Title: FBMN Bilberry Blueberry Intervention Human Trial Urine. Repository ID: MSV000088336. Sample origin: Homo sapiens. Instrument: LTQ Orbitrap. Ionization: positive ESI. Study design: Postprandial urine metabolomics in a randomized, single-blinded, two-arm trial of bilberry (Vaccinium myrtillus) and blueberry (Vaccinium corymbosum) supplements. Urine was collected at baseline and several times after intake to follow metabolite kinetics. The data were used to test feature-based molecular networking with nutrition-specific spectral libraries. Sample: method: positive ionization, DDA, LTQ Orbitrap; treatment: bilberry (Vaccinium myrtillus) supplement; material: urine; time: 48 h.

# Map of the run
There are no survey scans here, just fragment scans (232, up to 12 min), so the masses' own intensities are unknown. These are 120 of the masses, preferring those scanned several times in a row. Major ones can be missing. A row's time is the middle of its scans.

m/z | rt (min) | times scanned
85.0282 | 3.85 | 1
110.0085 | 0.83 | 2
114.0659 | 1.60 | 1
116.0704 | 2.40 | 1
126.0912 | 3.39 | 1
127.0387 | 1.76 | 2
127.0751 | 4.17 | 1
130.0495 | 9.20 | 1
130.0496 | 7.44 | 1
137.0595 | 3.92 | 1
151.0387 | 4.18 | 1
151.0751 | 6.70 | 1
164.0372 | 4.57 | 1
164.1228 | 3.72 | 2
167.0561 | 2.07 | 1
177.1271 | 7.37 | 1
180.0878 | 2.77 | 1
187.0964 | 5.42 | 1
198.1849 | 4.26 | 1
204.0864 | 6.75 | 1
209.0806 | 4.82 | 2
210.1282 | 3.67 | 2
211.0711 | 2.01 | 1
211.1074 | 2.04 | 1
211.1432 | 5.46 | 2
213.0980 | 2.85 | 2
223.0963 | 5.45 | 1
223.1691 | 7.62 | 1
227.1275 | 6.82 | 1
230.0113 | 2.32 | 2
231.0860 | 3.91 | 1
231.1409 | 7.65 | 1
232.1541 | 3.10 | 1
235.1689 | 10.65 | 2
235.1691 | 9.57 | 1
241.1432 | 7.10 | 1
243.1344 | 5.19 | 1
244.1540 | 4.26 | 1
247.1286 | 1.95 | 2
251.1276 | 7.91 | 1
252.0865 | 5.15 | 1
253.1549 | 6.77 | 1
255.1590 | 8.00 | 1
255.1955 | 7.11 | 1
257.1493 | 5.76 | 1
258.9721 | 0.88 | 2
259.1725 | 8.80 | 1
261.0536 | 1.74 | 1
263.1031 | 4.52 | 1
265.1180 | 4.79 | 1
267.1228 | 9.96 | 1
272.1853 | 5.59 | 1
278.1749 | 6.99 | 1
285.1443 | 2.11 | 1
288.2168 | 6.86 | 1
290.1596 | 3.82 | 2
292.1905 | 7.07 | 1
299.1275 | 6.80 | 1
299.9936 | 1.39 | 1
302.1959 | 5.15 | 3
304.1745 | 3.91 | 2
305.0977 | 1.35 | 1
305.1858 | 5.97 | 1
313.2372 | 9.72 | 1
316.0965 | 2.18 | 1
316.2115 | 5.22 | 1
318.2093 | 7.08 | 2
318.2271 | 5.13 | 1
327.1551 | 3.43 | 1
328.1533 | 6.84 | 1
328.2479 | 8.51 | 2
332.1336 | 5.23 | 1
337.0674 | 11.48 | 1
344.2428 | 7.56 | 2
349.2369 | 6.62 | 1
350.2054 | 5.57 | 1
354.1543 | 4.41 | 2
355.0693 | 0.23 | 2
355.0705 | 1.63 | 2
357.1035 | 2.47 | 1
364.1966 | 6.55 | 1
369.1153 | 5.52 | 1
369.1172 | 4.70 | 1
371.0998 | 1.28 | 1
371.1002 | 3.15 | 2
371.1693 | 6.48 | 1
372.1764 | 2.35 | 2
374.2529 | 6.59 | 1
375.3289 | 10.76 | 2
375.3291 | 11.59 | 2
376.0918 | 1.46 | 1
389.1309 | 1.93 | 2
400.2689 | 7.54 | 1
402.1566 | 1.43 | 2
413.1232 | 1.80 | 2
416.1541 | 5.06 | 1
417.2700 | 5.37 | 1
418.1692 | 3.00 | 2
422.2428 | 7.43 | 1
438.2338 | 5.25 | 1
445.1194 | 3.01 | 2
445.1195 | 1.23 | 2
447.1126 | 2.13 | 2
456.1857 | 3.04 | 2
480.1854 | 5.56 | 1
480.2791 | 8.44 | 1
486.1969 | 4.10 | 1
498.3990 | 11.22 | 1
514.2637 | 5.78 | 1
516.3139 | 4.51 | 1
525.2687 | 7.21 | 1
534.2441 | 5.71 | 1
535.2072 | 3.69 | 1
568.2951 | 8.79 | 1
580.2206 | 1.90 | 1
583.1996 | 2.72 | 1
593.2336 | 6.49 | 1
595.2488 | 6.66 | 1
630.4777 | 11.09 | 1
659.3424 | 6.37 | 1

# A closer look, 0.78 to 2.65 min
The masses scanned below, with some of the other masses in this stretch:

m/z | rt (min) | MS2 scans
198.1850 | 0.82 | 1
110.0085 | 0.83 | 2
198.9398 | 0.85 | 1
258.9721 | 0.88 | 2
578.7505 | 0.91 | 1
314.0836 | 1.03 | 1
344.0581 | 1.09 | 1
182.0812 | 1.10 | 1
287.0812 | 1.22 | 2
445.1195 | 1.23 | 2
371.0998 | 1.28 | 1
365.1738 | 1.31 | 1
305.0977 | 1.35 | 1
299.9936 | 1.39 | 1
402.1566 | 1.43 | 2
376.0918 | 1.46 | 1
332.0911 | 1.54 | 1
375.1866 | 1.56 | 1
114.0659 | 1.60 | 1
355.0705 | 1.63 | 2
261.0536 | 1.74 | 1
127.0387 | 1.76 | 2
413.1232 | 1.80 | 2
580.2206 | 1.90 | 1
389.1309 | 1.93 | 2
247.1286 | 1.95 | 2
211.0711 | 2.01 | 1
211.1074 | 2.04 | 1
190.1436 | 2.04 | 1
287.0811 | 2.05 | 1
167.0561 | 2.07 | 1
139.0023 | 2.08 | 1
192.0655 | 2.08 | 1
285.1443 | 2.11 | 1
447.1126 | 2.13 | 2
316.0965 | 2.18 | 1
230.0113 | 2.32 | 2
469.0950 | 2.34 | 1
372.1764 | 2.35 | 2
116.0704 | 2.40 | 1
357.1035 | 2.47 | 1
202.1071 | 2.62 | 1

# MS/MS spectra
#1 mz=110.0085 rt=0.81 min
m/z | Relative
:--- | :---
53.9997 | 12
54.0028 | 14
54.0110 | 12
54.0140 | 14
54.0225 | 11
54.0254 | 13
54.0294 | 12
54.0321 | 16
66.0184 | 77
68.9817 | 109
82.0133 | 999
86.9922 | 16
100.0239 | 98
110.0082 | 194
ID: Reads as magnesium adduct ion (MgC3H4NO2+). Confidence 0.71.

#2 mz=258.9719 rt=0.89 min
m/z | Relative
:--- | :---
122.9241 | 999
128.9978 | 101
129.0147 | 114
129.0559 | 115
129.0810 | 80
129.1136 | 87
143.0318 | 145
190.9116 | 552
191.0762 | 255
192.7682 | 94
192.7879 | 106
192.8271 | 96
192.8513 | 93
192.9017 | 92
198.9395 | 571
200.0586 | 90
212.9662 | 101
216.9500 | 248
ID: Reads as inorganic or metal-containing ion. A better scan would help confirm this. Confidence 0.78.

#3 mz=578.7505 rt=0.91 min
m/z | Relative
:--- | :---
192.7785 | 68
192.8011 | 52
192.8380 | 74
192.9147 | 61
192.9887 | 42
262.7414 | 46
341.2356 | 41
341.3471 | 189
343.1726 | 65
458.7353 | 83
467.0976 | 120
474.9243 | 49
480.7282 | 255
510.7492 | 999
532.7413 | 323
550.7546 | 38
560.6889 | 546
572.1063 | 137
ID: Reads as inorganic or metal-containing ion. Confidence 0.65.

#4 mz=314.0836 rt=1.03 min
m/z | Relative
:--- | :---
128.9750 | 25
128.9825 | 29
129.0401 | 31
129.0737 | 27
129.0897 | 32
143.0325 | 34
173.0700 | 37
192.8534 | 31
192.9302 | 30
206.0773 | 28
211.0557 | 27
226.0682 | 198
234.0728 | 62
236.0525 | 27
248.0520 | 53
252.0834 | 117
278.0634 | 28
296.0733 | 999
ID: The ion is C11H17NNaO8+. Confidence 0.98.
Assigned peaks:
- m/z 226.0682 C8H13NNaO5+ loss of C3H4O3
- m/z 234.0728 C10H13NNaO4+ loss of CH4O4
- m/z 252.0834 C10H15NNaO5+ loss of CH2O3
- m/z 296.0733 C11H15NNaO7+ loss of H2O

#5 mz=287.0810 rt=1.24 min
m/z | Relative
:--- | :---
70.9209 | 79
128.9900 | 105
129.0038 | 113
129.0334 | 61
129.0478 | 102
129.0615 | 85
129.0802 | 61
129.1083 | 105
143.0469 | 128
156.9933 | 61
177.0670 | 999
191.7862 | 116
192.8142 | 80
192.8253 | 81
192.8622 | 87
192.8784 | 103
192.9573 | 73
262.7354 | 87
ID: Tentative composition C9H21O6P2+. A better scan would help confirm this. Confidence 0.72.
Possible structures for C9H20O6P2 [M+H]+ (probability):
- 0.24 CCC1(COP(C)(=O)OC)COP(C)(=O)OC1
- 0.76 not listed
Assigned peaks:
- m/z 129.0334 C9H5O+
- m/z 177.0670 C7H14O3P+ loss of C2H7O3P

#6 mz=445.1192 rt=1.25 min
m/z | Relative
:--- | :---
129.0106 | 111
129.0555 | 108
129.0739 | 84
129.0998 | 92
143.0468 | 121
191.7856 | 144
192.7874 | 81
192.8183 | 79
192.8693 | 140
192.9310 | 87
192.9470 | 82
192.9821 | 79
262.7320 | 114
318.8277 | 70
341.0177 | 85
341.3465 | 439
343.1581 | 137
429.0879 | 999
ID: Reads as siloxane background ion. A better scan would help confirm this. Confidence 0.93.

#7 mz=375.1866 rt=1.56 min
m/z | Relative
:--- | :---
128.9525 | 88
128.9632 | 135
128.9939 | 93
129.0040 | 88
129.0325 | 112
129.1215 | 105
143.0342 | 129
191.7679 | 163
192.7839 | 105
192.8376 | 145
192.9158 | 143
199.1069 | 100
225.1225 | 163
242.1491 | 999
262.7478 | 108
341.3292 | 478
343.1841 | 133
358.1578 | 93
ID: Tentative composition C15H27N4O7+. Some main peaks are unassigned, so the spectrum may be mixed.

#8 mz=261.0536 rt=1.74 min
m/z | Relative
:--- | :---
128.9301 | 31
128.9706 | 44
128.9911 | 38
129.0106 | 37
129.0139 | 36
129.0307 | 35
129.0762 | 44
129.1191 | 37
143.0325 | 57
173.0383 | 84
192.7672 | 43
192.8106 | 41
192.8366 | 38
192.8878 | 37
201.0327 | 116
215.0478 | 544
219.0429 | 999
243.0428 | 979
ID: Likely formula C9H12N2O5S ([M+H]+, ion C9H13N2O5S+). Confidence 0.80.
Assigned peaks:
- m/z 173.0383 C6H9N2O2S+ loss of C3H4O3
- m/z 201.0327 C7H9N2O3S+ loss of C2H4O2
- m/z 215.0478 C8H11N2O3S+ loss of CH2O2
- m/z 219.0429 C7H11N2O4S+ loss of C2H2O
- m/z 243.0428 C9H11N2O4S+ loss of H2O

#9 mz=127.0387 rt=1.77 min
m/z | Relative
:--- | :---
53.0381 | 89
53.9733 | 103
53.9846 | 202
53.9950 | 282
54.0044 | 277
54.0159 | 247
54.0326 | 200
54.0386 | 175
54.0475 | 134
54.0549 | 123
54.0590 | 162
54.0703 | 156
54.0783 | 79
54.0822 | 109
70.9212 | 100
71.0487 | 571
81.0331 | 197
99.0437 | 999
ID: The ion is C6H7O3+.

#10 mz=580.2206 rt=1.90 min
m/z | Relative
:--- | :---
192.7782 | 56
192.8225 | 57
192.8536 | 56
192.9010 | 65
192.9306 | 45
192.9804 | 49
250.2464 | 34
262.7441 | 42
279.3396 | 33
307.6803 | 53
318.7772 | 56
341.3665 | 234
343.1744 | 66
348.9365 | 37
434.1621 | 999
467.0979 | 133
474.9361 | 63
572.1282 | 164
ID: Likely formula C22H39NO15 ([M+Na]+, ion C22H39NNaO15+). Confidence 0.90. Class: Organooxygen compounds. Another ion of the same compound would help confirm this.
Assigned peaks:
- m/z 343.1744 C17H27O7+
- m/z 434.1621 C16H29NNaO11+ loss of C6H10O4
- m/z 467.0979 C15H24NaO15+ loss of C7H15N

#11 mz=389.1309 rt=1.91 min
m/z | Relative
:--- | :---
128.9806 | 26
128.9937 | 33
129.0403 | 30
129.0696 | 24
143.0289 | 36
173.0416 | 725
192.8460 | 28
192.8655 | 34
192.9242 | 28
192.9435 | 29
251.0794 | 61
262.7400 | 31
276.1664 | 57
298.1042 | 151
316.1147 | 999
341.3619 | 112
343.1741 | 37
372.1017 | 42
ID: Likely formula C17H22N2O7 ([M+Na]+, ion C17H22N2NaO7+). Another ion of the same compound would help confirm this. Confidence 0.83.
Assigned peaks:
- m/z 173.0416 C5H10NaO5+
- m/z 251.0794 C13H12N2NaO2+ loss of C4H10O5
- m/z 298.1042 C15H17NNaO4+ loss of C2H5NO3
- m/z 316.1147 C15H19NNaO5+ loss of C2H3NO2

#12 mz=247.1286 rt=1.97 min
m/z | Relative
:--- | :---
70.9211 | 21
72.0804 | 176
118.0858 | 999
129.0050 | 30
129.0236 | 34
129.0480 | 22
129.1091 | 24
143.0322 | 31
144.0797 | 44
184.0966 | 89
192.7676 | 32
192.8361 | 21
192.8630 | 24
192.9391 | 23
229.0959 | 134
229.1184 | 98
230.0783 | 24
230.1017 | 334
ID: [M+H]+ of C10H18N2O5; best candidate, uncertain: gamma-glutamylvaline, CC(C)C(NC(=O)CCC(N)C(=O)O)C(=O)O. Confidence 0.50. Class: Carboxylic acids and derivatives.
Possible structures for C10H18N2O5 [M+H]+ (probability):
- 0.50 gamma-glutamylvaline, CC(C)C(NC(=O)CCC(N)C(=O)O)C(=O)O
- 0.08 2-amino-5-[[(1S)-1-carboxybutyl]amino]-5-oxopentanoic acid, CCCC(NC(=O)CCC(N)C(=O)O)C(=O)O
- 0.42 not listed
Assigned peaks:
- m/z 72.0804 C4H10N+ loss of C6H9NO5
- m/z 118.0858 C5H12NO2+ loss of C5H7NO3
- m/z 184.0966 C9H14NO3+ loss of CH5NO2
- m/z 229.1184 C10H17N2O4+ loss of H2O
- m/z 230.1017 C10H16NO5+ loss of NH3

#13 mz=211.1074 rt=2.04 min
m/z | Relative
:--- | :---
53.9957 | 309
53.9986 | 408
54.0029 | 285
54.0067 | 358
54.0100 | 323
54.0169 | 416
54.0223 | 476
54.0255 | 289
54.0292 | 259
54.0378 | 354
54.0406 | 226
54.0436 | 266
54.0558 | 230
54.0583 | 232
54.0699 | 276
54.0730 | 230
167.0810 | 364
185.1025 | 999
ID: The ion is C10H15N2O3+. A better scan would help confirm this. Some main peaks are unassigned, so the spectrum may be mixed.

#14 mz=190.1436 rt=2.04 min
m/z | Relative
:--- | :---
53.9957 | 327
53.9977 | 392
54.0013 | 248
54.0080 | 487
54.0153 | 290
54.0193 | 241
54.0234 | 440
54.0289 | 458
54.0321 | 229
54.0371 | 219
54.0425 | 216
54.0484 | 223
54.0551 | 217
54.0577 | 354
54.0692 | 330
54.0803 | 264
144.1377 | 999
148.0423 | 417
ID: Likely formula C9H19NO3 ([M+H]+, ion C9H20NO3+). Some main peaks are unassigned, so the spectrum may be mixed.

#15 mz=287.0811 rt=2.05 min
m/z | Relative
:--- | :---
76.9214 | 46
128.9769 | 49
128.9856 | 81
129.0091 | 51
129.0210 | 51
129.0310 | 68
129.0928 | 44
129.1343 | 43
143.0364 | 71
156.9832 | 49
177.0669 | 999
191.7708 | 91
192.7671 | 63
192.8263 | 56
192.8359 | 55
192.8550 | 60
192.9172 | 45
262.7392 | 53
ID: Tentative composition C9H21O6P2+. A better scan would help confirm this. Confidence 0.70.
Possible structures for C9H20O6P2 [M+H]+ (probability):
- 0.24 CCC1(COP(C)(=O)OC)COP(C)(=O)OC1
- 0.76 not listed
Assigned peaks:
- m/z 128.9856 CH7O3P2+ loss of C8H14O3
- m/z 177.0669 C7H14O3P+ loss of C2H7O3P

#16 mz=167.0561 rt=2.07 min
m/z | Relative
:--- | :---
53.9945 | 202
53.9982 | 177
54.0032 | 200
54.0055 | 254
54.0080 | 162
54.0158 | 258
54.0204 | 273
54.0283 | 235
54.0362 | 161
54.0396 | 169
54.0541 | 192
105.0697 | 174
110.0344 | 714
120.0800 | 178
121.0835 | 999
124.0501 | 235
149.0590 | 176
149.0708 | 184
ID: Likely formula C6H6N4O2 ([M+H]+, ion C6H7N4O2+). Some main peaks are unassigned, so the spectrum may be mixed.

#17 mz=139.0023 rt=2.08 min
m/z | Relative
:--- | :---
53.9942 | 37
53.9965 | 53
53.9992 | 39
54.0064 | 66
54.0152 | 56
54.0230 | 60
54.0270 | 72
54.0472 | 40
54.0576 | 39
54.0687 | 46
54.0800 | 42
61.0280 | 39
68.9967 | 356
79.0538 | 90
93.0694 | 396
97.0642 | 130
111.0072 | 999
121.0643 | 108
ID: Tentative composition C6H3O4+. This spectrum alone may not be enough to confirm it. Confidence 0.70.
Assigned peaks:
- m/z 68.9967 C3HO2+ loss of C3H2O2
- m/z 111.0072 C5H3O3+ loss of CO

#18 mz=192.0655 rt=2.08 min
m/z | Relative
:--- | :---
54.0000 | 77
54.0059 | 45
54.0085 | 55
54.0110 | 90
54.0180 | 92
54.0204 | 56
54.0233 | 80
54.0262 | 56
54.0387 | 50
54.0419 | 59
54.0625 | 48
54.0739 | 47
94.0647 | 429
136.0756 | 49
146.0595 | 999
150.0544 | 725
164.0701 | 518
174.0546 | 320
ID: Likely formula C10H9NO3 ([M+H]+, ion C10H10NO3+). Confidence 0.84.
Assigned peaks:
- m/z 94.0647 C6H8N+ loss of C4H2O3
- m/z 136.0756 C8H10NO+ loss of C2O2
- m/z 146.0595 C9H8NO+ loss of CH2O2
- m/z 150.0544 C8H8NO2+ loss of C2H2O
- m/z 164.0701 C9H10NO2+ loss of CO
- m/z 174.0546 C10H8NO2+ loss of H2O

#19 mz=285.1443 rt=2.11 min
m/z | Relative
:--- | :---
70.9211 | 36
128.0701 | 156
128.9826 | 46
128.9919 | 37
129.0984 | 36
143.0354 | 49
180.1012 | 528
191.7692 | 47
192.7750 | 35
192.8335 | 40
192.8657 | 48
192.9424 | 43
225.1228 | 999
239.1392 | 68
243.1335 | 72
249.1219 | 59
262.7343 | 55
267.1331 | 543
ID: Likely formula C13H20N2O5 ([M+H]+, ion C13H21N2O5+). Confidence 0.85. Class: Carboxylic acids and derivatives.
Assigned peaks:
- m/z 128.0701 C6H10NO2+ loss of C7H11NO3
- m/z 180.1012 C10H14NO2+ loss of C3H7NO3
- m/z 225.1228 C11H17N2O3+ loss of C2H4O2
- m/z 239.1392 C12H19N2O3+ loss of CH2O2
- m/z 243.1335 C11H19N2O4+ loss of C2H2O
- m/z 249.1219 C13H17N2O3+ loss of 2 H2O
- m/z 267.1331 C13H19N2O4+ loss of H2O

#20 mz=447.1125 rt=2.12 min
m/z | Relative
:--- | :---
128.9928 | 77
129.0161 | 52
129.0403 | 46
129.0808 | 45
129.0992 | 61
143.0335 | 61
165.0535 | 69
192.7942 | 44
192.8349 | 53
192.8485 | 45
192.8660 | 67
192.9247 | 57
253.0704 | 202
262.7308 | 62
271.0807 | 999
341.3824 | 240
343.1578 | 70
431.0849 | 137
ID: Tentative composition C18H23O13+. Confidence 0.55.
Assigned peaks:
- m/z 165.0535 C9H9O3+
- m/z 253.0704 C12H13O6+ loss of C6H10O7
- m/z 271.0807 C12H15O7+ loss of C6H8O6

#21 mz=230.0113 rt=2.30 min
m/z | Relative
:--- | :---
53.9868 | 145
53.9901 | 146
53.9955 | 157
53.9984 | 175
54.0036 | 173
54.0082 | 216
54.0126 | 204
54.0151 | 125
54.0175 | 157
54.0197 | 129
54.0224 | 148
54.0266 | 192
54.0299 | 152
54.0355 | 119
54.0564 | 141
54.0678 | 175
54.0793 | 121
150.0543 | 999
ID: Mass differences fit SO3 to 150.0543. No confident formula. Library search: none.

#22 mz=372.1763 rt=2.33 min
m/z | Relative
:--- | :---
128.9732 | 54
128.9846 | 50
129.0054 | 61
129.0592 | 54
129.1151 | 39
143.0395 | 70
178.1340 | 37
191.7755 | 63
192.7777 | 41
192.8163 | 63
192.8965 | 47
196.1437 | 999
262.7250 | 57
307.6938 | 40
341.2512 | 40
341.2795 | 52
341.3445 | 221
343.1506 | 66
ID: Tentative composition C16H26N3O7+. Confidence 0.57.
Assigned peaks:
- m/z 196.1437 C10H18N3O+ loss of C6H8O6

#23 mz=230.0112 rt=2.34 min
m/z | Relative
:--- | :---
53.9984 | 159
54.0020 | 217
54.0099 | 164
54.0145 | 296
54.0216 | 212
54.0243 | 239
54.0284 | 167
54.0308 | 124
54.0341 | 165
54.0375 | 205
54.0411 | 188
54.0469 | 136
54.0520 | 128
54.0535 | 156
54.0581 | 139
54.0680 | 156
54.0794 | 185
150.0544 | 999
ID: Mass differences fit SO3 to 150.0544. No confident formula. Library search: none.

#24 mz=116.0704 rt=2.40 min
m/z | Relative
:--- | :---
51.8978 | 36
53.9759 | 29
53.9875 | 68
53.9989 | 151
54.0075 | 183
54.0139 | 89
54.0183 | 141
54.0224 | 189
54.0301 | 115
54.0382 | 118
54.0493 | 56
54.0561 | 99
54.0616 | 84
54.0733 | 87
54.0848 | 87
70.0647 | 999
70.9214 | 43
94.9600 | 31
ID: Likely formula C5H9NO2 ([M+H]+, ion C5H10NO2+).

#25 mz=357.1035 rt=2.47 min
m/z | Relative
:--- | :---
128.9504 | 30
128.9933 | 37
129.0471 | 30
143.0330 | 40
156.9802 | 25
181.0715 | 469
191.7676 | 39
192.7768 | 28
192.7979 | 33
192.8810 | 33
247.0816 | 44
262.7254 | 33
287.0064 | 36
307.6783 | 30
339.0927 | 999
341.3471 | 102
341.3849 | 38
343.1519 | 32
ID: Mass differences fit H2O to 339.0927, C6H8O6 to 181.0715. Candidate ion formulas, none certain: C13H17N4O8+, score 0.57. The first would be C13H16N4O8 as [M+H]+. Under C13H17N4O8+: peaks explained: 339.0927 C13H15N4O7+, 181.0715 C7H9N4O2+. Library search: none.

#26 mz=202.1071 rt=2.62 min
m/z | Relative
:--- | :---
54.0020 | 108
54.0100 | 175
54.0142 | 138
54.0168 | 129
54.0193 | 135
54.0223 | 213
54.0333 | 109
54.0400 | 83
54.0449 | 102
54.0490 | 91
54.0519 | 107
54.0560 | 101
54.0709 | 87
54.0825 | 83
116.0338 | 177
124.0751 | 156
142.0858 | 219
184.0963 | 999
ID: The ion is C9H16NO4+. Confidence 1.00.
Assigned peaks:
- m/z 54.0333 C3H4N+ loss of C6H12O4
- m/z 116.0338 C4H6NO3+ loss of C5H10O
- m/z 124.0751 C7H10NO+ loss of C2H6O3
- m/z 142.0858 C7H12NO2+ loss of C2H4O2
- m/z 184.0963 C9H14NO3+ loss of H2O

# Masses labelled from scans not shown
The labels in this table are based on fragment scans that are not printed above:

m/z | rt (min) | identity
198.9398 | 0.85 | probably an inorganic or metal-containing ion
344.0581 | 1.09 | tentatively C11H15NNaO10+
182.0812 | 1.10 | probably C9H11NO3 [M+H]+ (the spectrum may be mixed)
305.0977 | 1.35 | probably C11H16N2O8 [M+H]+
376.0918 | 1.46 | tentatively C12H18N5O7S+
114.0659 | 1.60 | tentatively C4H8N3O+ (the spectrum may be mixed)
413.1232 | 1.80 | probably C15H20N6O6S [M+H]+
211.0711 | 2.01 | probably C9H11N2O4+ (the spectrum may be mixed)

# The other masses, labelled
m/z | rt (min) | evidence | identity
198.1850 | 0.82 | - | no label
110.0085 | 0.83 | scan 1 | probably a magnesium adduct ion
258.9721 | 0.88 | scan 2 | probably an inorganic or metal-containing ion
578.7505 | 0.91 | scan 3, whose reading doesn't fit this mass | no label
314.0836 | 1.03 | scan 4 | C11H17NNaO8+
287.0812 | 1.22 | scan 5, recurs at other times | tentatively C9H21O6P2+ (perhaps background, or a peak's tail)
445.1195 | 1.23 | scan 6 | probably a siloxane background ion
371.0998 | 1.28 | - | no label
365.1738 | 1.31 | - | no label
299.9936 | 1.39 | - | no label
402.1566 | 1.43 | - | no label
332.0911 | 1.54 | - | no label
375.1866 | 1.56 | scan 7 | tentatively C15H27N4O7+ (the spectrum may be mixed)
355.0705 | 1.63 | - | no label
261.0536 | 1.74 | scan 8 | probably C9H12N2O5S [M+H]+
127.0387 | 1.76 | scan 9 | probably C6H7O3+
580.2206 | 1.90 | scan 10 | probably C22H39NO15 [M+Na]+
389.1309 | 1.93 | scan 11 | probably C17H22N2O7 [M+Na]+
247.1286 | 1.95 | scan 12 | tentatively gamma-glutamylvaline, C10H18N2O5 [M+H]+
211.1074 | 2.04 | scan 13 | probably C10H15N2O3+ (the spectrum may be mixed)
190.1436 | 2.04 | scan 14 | probably C9H19NO3 [M+H]+ (the spectrum may be mixed)
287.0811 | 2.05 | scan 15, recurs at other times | tentatively C9H21O6P2+ (perhaps background, or a peak's tail)
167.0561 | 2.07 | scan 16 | probably C6H6N4O2 [M+H]+ (the spectrum may be mixed)
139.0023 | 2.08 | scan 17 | tentatively C6H3O4+
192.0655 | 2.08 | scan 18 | probably C10H9NO3 [M+H]+
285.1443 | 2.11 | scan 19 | probably C13H20N2O5 [M+H]+
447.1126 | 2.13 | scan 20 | tentatively C18H23O13+
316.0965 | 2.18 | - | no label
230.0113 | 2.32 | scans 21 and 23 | no label
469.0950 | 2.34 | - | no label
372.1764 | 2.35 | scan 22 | tentatively C16H26N3O7+
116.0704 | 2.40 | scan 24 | probably C5H9NO2 [M+H]+
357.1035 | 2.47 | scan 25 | no label
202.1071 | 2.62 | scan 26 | C9H16NO4+